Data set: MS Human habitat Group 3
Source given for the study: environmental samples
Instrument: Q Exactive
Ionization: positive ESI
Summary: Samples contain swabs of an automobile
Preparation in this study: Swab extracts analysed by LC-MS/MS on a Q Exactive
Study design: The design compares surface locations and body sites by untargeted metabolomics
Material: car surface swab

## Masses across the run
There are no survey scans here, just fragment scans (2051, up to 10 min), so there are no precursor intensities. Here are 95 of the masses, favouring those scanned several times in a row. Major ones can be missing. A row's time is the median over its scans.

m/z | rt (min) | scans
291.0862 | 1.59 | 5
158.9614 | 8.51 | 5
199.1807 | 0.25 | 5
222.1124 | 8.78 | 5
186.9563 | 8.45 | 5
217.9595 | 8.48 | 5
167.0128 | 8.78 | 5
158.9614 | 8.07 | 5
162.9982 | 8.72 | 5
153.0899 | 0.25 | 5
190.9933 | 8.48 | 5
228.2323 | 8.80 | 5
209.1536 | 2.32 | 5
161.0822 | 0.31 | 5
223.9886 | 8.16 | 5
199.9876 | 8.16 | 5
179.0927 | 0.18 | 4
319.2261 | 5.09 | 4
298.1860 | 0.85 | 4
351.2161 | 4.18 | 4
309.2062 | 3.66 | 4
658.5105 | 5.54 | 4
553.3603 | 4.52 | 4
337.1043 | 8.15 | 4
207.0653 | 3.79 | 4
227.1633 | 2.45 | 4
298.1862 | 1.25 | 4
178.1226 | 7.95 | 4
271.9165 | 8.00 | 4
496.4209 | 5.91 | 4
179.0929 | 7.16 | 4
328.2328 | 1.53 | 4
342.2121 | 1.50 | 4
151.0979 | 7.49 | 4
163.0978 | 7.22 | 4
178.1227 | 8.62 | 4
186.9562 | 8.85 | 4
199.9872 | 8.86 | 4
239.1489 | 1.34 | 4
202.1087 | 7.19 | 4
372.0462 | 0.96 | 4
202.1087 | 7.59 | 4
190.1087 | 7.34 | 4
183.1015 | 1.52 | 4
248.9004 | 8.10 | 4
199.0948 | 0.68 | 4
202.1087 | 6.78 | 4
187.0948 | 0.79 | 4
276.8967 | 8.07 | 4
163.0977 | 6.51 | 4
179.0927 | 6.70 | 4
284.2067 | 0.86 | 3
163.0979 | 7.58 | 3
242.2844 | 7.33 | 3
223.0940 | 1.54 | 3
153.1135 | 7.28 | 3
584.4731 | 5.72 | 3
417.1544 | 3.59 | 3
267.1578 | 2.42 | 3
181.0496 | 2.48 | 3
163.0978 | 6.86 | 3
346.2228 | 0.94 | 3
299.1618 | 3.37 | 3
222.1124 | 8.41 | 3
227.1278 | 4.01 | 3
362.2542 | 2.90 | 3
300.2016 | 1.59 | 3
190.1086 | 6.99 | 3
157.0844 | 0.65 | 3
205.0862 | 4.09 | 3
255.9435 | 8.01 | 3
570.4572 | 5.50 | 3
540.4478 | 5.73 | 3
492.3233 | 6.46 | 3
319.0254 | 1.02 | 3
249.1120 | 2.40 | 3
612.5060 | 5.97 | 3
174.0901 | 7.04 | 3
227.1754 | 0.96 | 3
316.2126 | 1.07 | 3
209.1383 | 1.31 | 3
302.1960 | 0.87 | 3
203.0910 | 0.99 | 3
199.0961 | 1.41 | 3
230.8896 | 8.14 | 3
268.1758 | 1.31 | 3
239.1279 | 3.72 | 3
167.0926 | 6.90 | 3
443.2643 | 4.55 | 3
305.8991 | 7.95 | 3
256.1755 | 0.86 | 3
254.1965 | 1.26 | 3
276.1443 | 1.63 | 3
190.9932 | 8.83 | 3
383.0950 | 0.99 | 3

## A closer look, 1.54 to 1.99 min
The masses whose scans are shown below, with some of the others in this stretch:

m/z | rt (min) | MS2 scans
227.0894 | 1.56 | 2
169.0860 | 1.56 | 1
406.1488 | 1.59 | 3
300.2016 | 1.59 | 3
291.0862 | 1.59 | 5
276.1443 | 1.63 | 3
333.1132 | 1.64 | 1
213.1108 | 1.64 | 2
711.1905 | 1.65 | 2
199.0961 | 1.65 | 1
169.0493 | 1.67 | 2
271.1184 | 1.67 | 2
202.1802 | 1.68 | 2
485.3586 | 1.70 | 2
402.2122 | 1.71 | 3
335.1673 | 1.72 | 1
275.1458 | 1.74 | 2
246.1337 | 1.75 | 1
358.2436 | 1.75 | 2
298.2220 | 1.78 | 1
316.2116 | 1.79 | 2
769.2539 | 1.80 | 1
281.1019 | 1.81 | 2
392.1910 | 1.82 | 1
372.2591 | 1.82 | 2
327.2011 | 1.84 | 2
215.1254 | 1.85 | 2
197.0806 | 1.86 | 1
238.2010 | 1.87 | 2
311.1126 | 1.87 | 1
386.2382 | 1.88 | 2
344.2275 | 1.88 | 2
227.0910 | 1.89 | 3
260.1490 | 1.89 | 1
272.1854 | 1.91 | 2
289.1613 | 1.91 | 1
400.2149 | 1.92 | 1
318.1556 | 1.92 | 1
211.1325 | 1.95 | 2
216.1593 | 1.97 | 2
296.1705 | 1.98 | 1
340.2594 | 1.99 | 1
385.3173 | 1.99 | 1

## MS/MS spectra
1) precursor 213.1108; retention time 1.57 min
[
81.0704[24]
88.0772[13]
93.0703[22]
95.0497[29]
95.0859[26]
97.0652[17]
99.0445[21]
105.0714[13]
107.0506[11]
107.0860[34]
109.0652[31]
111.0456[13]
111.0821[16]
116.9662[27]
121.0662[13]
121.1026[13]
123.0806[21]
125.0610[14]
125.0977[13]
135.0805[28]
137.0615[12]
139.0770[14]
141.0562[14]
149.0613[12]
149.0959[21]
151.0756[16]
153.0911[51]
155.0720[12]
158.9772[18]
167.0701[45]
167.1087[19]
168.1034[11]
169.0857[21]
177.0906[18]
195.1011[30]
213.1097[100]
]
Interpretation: Precursor loses H2O to 195.1011, C2H6O to 167.0701, C2H4O2 to 153.0911, CH2O2 + H2O to 149.0959. Fragments with one fitting formula: 109.0652 C7H9O+, 107.0860 C8H11+, 99.0445 C5H7O2+, 97.0652 C6H9O+, 95.0859 C7H11+, 95.0497 C6H7O+, 93.0703 C7H9+, 81.0704 C6H9+. Formula: undetermined. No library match.

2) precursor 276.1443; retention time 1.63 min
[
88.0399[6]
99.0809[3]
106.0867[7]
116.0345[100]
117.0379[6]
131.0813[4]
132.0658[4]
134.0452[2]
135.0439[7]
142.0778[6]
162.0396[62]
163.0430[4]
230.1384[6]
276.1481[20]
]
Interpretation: Best ion formula, uncertain: C12H22NO6+. Estimated probability 0.69.
Peak assignments:
- 230.1384 = C11H20NO4+ (CH2O2 lost)
- 162.0396 = C5H8NO5+
- 135.0439 = C8H7O2+
- 116.0345 = C4H6NO3+
- 106.0867 = C4H12NO2+
- 88.0399 = C3H6NO2+

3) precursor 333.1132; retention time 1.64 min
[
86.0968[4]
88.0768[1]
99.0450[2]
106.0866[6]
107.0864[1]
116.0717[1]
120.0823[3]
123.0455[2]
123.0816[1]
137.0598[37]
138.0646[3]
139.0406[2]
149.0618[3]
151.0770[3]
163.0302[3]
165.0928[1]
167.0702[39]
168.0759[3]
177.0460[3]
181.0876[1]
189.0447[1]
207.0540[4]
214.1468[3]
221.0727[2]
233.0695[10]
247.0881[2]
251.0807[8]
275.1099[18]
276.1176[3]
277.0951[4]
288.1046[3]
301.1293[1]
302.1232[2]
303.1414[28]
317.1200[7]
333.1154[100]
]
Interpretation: Fragments with one fitting formula: 106.0866 C4H12NO2+, 86.0968 C5H12N+. Formula: undetermined. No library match.

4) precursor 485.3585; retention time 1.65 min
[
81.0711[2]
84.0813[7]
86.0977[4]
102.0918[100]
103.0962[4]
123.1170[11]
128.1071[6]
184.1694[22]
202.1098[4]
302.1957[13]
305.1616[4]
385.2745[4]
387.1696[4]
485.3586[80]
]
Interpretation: [M+H]+ of C26H48N2O6, probably CC1(C)CC(OC(=O)CCC(=O)OC2CC(C)(C)N(CCO)C(C)(C)C2)CC(C)(C)N1CCO. Estimated probability 0.71. Likely class: Piperidines.
Possible structures for C26H48N2O6 [M+H]+ (probability):
- CC1(C)CC(OC(=O)CCC(=O)OC2CC(C)(C)N(CCO)C(C)(C)C2)CC(C)(C)N1CCO, p=71%
- CCON1C(C)(C)CC(OC(=O)CCC(=O)OC2CC(C)(C)N(OCC)C(C)(C)C2)CC1(C)C, p=4%
- none of these, p=25%
Peak assignments:
- 485.3586 = C26H49N2O6+ precursor
- 385.2745 = C25H37O3+
- 302.1957 = C15H28NO5+ (piece *OC(=O)CCC(=O)OC1CC(C)(C)N(CCO)C(C)(C)C1)
- 184.1694 = C11H22NO+ (piece *C1CC(C)(C)N(CCO)C(C)(C)C1)
- 128.1071 = C7H14NO+
- 123.1170 = C9H15+
- 102.0918 = C5H12NO+
- 84.0813 = C5H10N+ tetrahydropyridinium (piperidine type)

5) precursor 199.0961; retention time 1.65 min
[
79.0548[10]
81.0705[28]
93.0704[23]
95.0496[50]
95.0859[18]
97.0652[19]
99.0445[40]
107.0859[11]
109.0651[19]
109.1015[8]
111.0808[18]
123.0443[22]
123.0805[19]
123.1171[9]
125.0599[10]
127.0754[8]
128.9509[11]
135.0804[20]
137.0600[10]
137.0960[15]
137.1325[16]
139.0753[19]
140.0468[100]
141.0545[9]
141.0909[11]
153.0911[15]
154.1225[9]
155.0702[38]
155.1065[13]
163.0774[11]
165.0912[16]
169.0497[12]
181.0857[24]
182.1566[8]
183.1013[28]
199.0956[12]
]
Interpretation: C10H15O4+; most likely C10H14O4 as [M+H]+. No structure assigned. This scan alone may not settle the call. Estimated probability 0.86.
Peak assignments:
- 199.0956 = C10H15O4+ precursor
- 181.0857 = C10H13O3+ (H2O lost)
- 169.0497 = C8H9O4+ (C2H6 lost)
- 155.1065 = C9H15O2+ (CO2 lost)
- 155.0702 = C8H11O3+ (C2H4O lost)
- 153.0911 = C9H13O2+ (CH2O2 lost)
- 141.0909 = C8H13O2+ (C2H2O2 lost)
- 141.0545 = C7H9O3+ (C3H6O lost)
- 140.0468 = C7H8O3+•
- 139.0753 = C8H11O2+ (C2H4O2 lost)
- 137.0960 = C9H13O+ (CH2O3 lost)
- 137.0600 = C8H9O2+ (C2H6O2 lost)
- 135.0804 = C9H11O+ (CH2O2 + H2O lost)
- 127.0754 = C7H11O2+ (C3H4O2 lost)
- 125.0599 = C7H9O2+ (C3H6O2 lost)
- 123.0805 = C8H11O+ (C2H4O3 lost)
- 123.0443 = C7H7O2+ (C3H8O2 lost)
- 111.0808 = C7H11O+ (C3H4O3 lost)
- 109.1015 = C8H13+ (C2H2O4 lost)
- 109.0651 = C7H9O+ (C3H6O3 lost)
- 107.0859 = C8H11+ (C2H4O4 lost)
- 99.0445 = C5H7O2+
- 97.0652 = C6H9O+
- 95.0859 = C7H11+
- 95.0496 = C6H7O+
- 93.0704 = C7H9+
- 81.0705 = C6H9+
- 79.0548 = C6H7+

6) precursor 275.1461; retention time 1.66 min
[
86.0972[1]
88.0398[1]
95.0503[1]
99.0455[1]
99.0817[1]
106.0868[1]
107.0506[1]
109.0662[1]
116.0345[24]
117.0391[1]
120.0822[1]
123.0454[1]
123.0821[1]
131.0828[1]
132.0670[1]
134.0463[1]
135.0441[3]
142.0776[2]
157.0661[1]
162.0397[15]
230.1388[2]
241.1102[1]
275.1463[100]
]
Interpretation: The ion is C11H24NaO6+. This ion alone may not settle the call.

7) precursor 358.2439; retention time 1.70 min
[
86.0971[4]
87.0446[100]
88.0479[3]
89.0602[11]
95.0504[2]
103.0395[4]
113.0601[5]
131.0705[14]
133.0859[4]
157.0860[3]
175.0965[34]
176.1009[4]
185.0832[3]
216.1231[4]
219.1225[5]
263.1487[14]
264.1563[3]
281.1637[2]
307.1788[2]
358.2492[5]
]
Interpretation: Fragments with one fitting formula: 89.0602 C4H9O2+, 87.0446 C4H7O2+. Formula: undetermined. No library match.

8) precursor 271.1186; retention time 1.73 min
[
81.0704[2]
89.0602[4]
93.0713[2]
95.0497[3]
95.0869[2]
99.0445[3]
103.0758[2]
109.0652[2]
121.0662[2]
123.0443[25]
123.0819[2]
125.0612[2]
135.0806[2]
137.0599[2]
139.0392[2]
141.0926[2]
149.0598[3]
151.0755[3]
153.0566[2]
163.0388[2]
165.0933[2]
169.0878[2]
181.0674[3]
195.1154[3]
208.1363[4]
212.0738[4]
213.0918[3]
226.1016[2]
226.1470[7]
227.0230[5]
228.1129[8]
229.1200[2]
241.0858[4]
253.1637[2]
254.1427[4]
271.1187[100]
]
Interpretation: Precursor loses HNCO to 228.1129. Tentative formulas, best first: C14H15N4O2+ 0.54. Top candidate: [M+H]+ of C14H14N4O2. If C14H15N4O2+: fragment formulas: 228.1129 C13H14N3O+, 151.0755 C9H11O2+, 149.0598 C9H9O2+, 137.0599 C8H9O2+, 135.0806 C9H11O+, 123.0443 C7H7O2+, 109.0652 C7H9O+, 99.0445 C5H7O2+, 95.0497 C6H7O+, 81.0704 C6H9+. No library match.

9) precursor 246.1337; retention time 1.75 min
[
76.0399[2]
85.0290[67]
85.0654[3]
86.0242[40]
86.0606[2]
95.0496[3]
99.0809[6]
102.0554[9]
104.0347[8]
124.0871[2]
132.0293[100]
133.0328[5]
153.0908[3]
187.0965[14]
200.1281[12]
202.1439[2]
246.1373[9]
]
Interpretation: Lipid: CAR 4:1;O (C11H19NO5, [M+H]+). Only the carbons, unsaturation and extra oxygens of the chain are known.
Peak assignments:
- 200.1281 = C10H18NO3+ (CH2O2 lost)
- 187.0965 = C9H15O4+ (C2H5NO lost)
- 132.0293 = C4H6NO4+
- 104.0347 = C3H6NO3+
- 102.0554 = C4H8NO2+
- 99.0809 = C6H11O+
- 86.0242 = C3H4NO2+
- 85.0290 = C4H5O2+

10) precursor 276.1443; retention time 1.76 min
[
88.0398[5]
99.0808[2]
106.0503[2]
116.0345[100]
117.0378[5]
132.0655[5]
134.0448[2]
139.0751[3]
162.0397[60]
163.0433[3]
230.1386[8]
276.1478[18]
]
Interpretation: Best ion formula, uncertain: C12H22NO6+. Estimated probability 0.69.
Peak assignments:
- 276.1478 = C12H22NO6+ precursor
- 230.1386 = C11H20NO4+ (CH2O2 lost)
- 162.0397 = C5H8NO5+
- 132.0655 = C5H10NO3+
- 116.0345 = C4H6NO3+
- 88.0398 = C3H6NO2+

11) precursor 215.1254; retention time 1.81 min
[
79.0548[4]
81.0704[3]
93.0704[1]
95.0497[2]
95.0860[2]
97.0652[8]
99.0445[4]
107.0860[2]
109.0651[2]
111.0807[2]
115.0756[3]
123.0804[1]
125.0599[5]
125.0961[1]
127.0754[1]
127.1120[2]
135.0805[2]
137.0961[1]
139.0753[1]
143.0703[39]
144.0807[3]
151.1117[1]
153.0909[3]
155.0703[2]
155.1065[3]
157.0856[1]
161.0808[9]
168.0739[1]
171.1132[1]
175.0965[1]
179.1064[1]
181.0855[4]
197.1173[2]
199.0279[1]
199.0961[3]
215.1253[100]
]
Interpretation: Tentative formulas, best first: C9H20NaO4+ 0.12. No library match.

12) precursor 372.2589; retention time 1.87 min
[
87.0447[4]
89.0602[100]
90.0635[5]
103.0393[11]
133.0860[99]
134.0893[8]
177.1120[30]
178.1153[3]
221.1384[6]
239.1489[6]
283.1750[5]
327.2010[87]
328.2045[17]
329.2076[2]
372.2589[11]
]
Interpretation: C16H38NO8+; most likely C16H34O8 as [M+NH4]+. No structure assigned. Estimated probability 0.87. Likely class: Organooxygen compounds.
Peak assignments:
- 372.2589 = C16H38NO8+ precursor
- 327.2010 = C14H31O8+ (C2H7N lost)
- 283.1750 = C12H27O7+ (C4H11NO lost)
- 239.1489 = C10H23O6+
- 103.0393 = C4H7O3+
- 89.0602 = C4H9O2+
- 87.0447 = C4H7O2+

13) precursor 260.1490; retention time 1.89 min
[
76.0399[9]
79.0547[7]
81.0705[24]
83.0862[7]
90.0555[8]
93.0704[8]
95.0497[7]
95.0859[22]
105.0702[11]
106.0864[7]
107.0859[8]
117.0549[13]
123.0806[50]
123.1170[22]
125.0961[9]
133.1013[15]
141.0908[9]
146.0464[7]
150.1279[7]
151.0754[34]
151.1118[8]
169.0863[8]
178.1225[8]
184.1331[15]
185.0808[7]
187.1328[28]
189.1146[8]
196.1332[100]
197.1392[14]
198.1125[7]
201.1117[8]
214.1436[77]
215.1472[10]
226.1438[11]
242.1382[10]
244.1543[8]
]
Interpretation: C12H22NO5+; most likely C12H21NO5 as [M+H]+. No structure assigned. Estimated probability 0.92.
Possible structures for C12H21NO5 [M+H]+ (probability):
- 10-(carboxymethylamino)-10-oxodecanoic acid, O=C(O)CCCCCCCCC(=O)NCC(=O)O, p=6%
- CC(NC(=O)CCCCCCCC(=O)O)C(=O)O (in silico), p=4%
- none of these, p=90%
Peak assignments:
- 242.1382 = C12H20NO4+ (H2O lost)
- 214.1436 = C11H20NO3+ (CH2O2 lost)
- 201.1117 = C10H17O4+ (C2H5NO lost)
- 198.1125 = C10H16NO3+ (C2H6O2 lost)
- 196.1332 = C11H18NO2+ (CH2O2 + H2O lost)
- 187.1328 = C10H19O3+ (C2H3NO2 lost)
- 185.0808 = C9H13O4+ (C3H9NO lost)
- 184.1331 = C10H18NO2+ (C2H4O3 lost)
- 178.1225 = C11H16NO+
- 169.0863 = C9H13O3+ (C3H9NO2 lost)
- 151.1118 = C10H15O+
- 151.0754 = C9H11O2+
- 150.1279 = C10H16N+
- 141.0908 = C8H13O2+
- 125.0961 = C8H13O+
- 123.1170 = C9H15+
- 123.0806 = C8H11O+
- 117.0549 = C5H9O3+
- 107.0859 = C8H11+
- 106.0864 = C4H12NO2+
- 105.0702 = C8H9+
- 95.0859 = C7H11+
- 95.0497 = C6H7O+
- 93.0704 = C7H9+
- 90.0555 = C3H8NO2+
- 83.0862 = C6H11+
- 81.0705 = C6H9+
- 79.0547 = C6H7+
- 76.0399 = C2H6NO2+

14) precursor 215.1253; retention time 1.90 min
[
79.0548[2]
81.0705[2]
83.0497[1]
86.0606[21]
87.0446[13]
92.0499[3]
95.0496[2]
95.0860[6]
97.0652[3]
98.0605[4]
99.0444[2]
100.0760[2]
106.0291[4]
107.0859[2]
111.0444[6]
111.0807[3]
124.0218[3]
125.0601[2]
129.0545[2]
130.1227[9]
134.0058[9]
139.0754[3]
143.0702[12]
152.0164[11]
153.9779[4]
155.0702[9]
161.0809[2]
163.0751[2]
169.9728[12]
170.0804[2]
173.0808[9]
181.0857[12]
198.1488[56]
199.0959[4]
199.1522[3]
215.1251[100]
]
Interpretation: Best ion formula, uncertain: C9H20NaO4+. This ion alone may not settle the call.

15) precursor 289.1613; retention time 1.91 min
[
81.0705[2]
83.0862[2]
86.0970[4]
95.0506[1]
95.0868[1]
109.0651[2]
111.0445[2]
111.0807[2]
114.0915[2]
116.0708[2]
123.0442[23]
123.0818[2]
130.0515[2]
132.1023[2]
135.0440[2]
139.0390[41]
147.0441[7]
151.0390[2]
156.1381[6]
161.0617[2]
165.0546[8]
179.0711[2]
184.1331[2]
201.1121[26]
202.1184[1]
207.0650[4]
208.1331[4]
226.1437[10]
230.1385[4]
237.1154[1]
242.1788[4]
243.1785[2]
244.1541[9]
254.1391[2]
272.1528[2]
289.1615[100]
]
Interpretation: Best ion formula, uncertain: C12H26NaO6+. This ion alone may not settle the call.

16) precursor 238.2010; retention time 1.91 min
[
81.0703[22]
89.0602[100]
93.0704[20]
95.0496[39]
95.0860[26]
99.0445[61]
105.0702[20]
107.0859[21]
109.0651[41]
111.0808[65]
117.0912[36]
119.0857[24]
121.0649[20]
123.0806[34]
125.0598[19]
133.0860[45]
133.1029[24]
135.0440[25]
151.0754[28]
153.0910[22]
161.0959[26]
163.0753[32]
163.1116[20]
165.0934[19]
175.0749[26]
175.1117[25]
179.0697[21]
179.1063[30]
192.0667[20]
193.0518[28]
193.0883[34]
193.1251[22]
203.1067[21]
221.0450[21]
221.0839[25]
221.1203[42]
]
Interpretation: Best ion formula, uncertain: C11H28NO4+. This scan alone may not settle the call. Some main peaks are unassigned, so the spectrum may be mixed.

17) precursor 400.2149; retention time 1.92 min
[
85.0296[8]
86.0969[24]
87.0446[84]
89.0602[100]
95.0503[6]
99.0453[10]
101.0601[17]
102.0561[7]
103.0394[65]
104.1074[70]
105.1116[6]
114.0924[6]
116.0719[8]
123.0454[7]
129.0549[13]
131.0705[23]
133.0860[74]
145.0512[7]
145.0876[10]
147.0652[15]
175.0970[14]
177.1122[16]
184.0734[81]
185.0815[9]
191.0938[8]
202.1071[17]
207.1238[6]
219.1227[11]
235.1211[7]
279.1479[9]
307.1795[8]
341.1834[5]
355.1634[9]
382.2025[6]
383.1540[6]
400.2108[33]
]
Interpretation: Formula only (level 4): C20H33NO5S, [M+H]+.
Peak assignments:
- 219.1227 = C10H19O5+
- 207.1238 = C9H19O5+
- 202.1071 = C9H16NO4+
- 185.0815 = C9H13O4+
- 175.0970 = C8H15O4+
- 147.0652 = C6H11O4+
- 131.0705 = C6H11O3+
- 129.0549 = C6H9O3+
- 114.0924 = C6H12NO+
- 104.1074 = C5H14NO+
- 103.0394 = C4H7O3+
- 102.0561 = C4H8NO2+
- 101.0601 = C5H9O2+
- 95.0503 = C6H7O+
- 87.0446 = C4H7O2+
- 86.0969 = C5H12N+

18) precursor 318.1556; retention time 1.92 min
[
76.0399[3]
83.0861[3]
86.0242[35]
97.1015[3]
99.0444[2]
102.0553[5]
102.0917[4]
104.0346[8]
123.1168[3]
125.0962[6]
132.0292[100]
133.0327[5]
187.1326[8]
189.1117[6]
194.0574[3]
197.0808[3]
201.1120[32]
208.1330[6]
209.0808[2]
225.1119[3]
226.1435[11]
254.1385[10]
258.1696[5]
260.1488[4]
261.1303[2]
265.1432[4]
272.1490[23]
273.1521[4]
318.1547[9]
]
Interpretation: Best ion formula, uncertain: C14H24NO7+. This spectrum alone may not be enough to confirm it. Estimated probability 0.73.
Peak assignments:
- 318.1547 = C14H24NO7+ precursor
- 272.1490 = C13H22NO5+ (CH2O2 lost)
- 260.1488 = C12H22NO5+ (C2H2O2 lost)
- 254.1385 = C13H20NO4+ (CH2O2 + H2O lost)
- 226.1435 = C12H20NO3+ (C2H4O4 lost)
- 208.1330 = C12H18NO2+
- 201.1120 = C10H17O4+
- 189.1117 = C9H17O4+
- 187.1326 = C10H19O3+
- 132.0292 = C4H6NO4+
- 125.0962 = C8H13O+
- 104.0346 = C3H6NO3+
- 102.0553 = C4H8NO2+
- 86.0242 = C3H4NO2+

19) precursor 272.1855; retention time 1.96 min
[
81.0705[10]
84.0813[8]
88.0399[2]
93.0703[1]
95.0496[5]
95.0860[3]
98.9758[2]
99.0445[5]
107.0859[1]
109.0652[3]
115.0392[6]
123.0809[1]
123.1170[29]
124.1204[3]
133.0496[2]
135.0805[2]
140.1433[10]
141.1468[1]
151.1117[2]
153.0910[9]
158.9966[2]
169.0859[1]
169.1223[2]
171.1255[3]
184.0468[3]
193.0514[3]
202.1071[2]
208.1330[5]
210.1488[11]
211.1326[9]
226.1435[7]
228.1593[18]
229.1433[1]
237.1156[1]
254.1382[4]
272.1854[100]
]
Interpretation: Best ion formula, uncertain: C14H26NO4+. This scan alone may not settle the call. Estimated probability 0.79.
Peak assignments:
- 272.1854 = C14H26NO4+ precursor
- 229.1433 = C12H21O4+ (C2H5N lost)
- 228.1593 = C12H22NO3+ (C2H4O lost)
- 226.1435 = C12H20NO3+ (C2H6O lost)
- 211.1326 = C12H19O3+ (C2H7NO lost)
- 210.1488 = C12H20NO2+ (C2H6O2 lost)
- 208.1330 = C12H18NO2+
- 202.1071 = C9H16NO4+ (C5H10 lost)
- 169.1223 = C10H17O2+
- 169.0859 = C9H13O3+
- 153.0910 = C9H13O2+
- 151.1117 = C10H15O+
- 140.1433 = C9H18N+
- 135.0805 = C9H11O+
- 133.0496 = C5H9O4+
- 123.1170 = C9H15+
- 123.0809 = C8H11O+
- 115.0392 = C5H7O3+
- 109.0652 = C7H9O+
- 107.0859 = C8H11+
- 99.0445 = C5H7O2+
- 95.0860 = C7H11+
- 95.0496 = C6H7O+
- 93.0703 = C7H9+
- 88.0399 = C3H6NO2+
- 84.0813 = C5H10N+
- 81.0705 = C6H9+

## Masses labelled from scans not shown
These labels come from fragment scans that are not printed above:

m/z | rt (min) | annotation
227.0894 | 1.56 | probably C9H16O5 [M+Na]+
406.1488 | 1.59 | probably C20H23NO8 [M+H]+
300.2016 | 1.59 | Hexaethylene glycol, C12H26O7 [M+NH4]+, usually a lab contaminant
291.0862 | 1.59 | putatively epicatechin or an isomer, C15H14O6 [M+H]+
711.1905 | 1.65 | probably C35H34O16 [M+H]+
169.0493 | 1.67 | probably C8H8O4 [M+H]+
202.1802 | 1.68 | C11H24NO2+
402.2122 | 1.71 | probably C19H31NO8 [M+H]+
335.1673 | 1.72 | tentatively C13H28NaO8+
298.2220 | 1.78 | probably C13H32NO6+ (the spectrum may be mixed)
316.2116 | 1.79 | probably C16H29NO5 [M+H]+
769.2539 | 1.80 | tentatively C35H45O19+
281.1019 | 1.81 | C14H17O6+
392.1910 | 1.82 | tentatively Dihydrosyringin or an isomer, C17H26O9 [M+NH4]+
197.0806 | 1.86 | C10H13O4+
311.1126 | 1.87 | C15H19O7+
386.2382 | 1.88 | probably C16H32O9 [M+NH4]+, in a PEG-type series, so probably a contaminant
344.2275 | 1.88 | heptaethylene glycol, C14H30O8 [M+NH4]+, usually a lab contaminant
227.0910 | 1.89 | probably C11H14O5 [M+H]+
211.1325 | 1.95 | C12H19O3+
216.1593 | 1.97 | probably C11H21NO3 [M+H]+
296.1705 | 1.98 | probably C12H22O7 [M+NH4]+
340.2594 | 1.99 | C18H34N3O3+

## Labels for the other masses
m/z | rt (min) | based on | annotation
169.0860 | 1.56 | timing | probably [M+H-2H2O]+ of the molecule that gives 227.0894 (C9H16O5)
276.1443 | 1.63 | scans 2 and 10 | tentatively C12H22NO6+
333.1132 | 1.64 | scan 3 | unknown
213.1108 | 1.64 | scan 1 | unknown
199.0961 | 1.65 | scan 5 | probably C10H14O4 [M+H]+
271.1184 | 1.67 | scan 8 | unknown
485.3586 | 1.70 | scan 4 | likely CC1(C)CC(OC(=O)CCC(=O)OC2CC(C)(C)N(CCO)C(C)(C)C2)CC(C)(C)N1CCO, C26H48N2O6 [M+H]+, usually a lab contaminant
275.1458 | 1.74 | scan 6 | probably C11H24NaO6+
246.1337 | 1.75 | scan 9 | CAR 4:1;O, C11H19NO5 [M+H]+
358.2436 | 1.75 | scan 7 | unknown
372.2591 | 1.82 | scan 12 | probably C16H34O8 [M+NH4]+, in a PEG-type series, so probably a contaminant
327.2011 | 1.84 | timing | probably [M+H]+ of the molecule that gives 344.2275 (heptaethylene glycol), usually a lab contaminant
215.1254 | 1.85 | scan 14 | tentatively C9H20NaO4+
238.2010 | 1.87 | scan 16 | tentatively C11H28NO4+ (the spectrum may be mixed)
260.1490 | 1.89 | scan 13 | probably C12H21NO5 [M+H]+
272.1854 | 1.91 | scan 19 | tentatively C14H26NO4+
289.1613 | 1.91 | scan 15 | tentatively C12H26NaO6+
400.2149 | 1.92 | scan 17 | probably C20H33NO5S [M+H]+
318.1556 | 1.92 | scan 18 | tentatively C14H24NO7+
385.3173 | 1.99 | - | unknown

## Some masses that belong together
- At 1.56 min, 2 masses probably come from one molecule, C9H16O5: 227.0894 [M+Na]+ and 169.0860 [M+H-2H2O]+.
- At 1.88 min, 2 masses probably come from one molecule, heptaethylene glycol (C14H30O8), usually a lab contaminant: 344.2275 [M+NH4]+ and 327.2011 [M+H]+.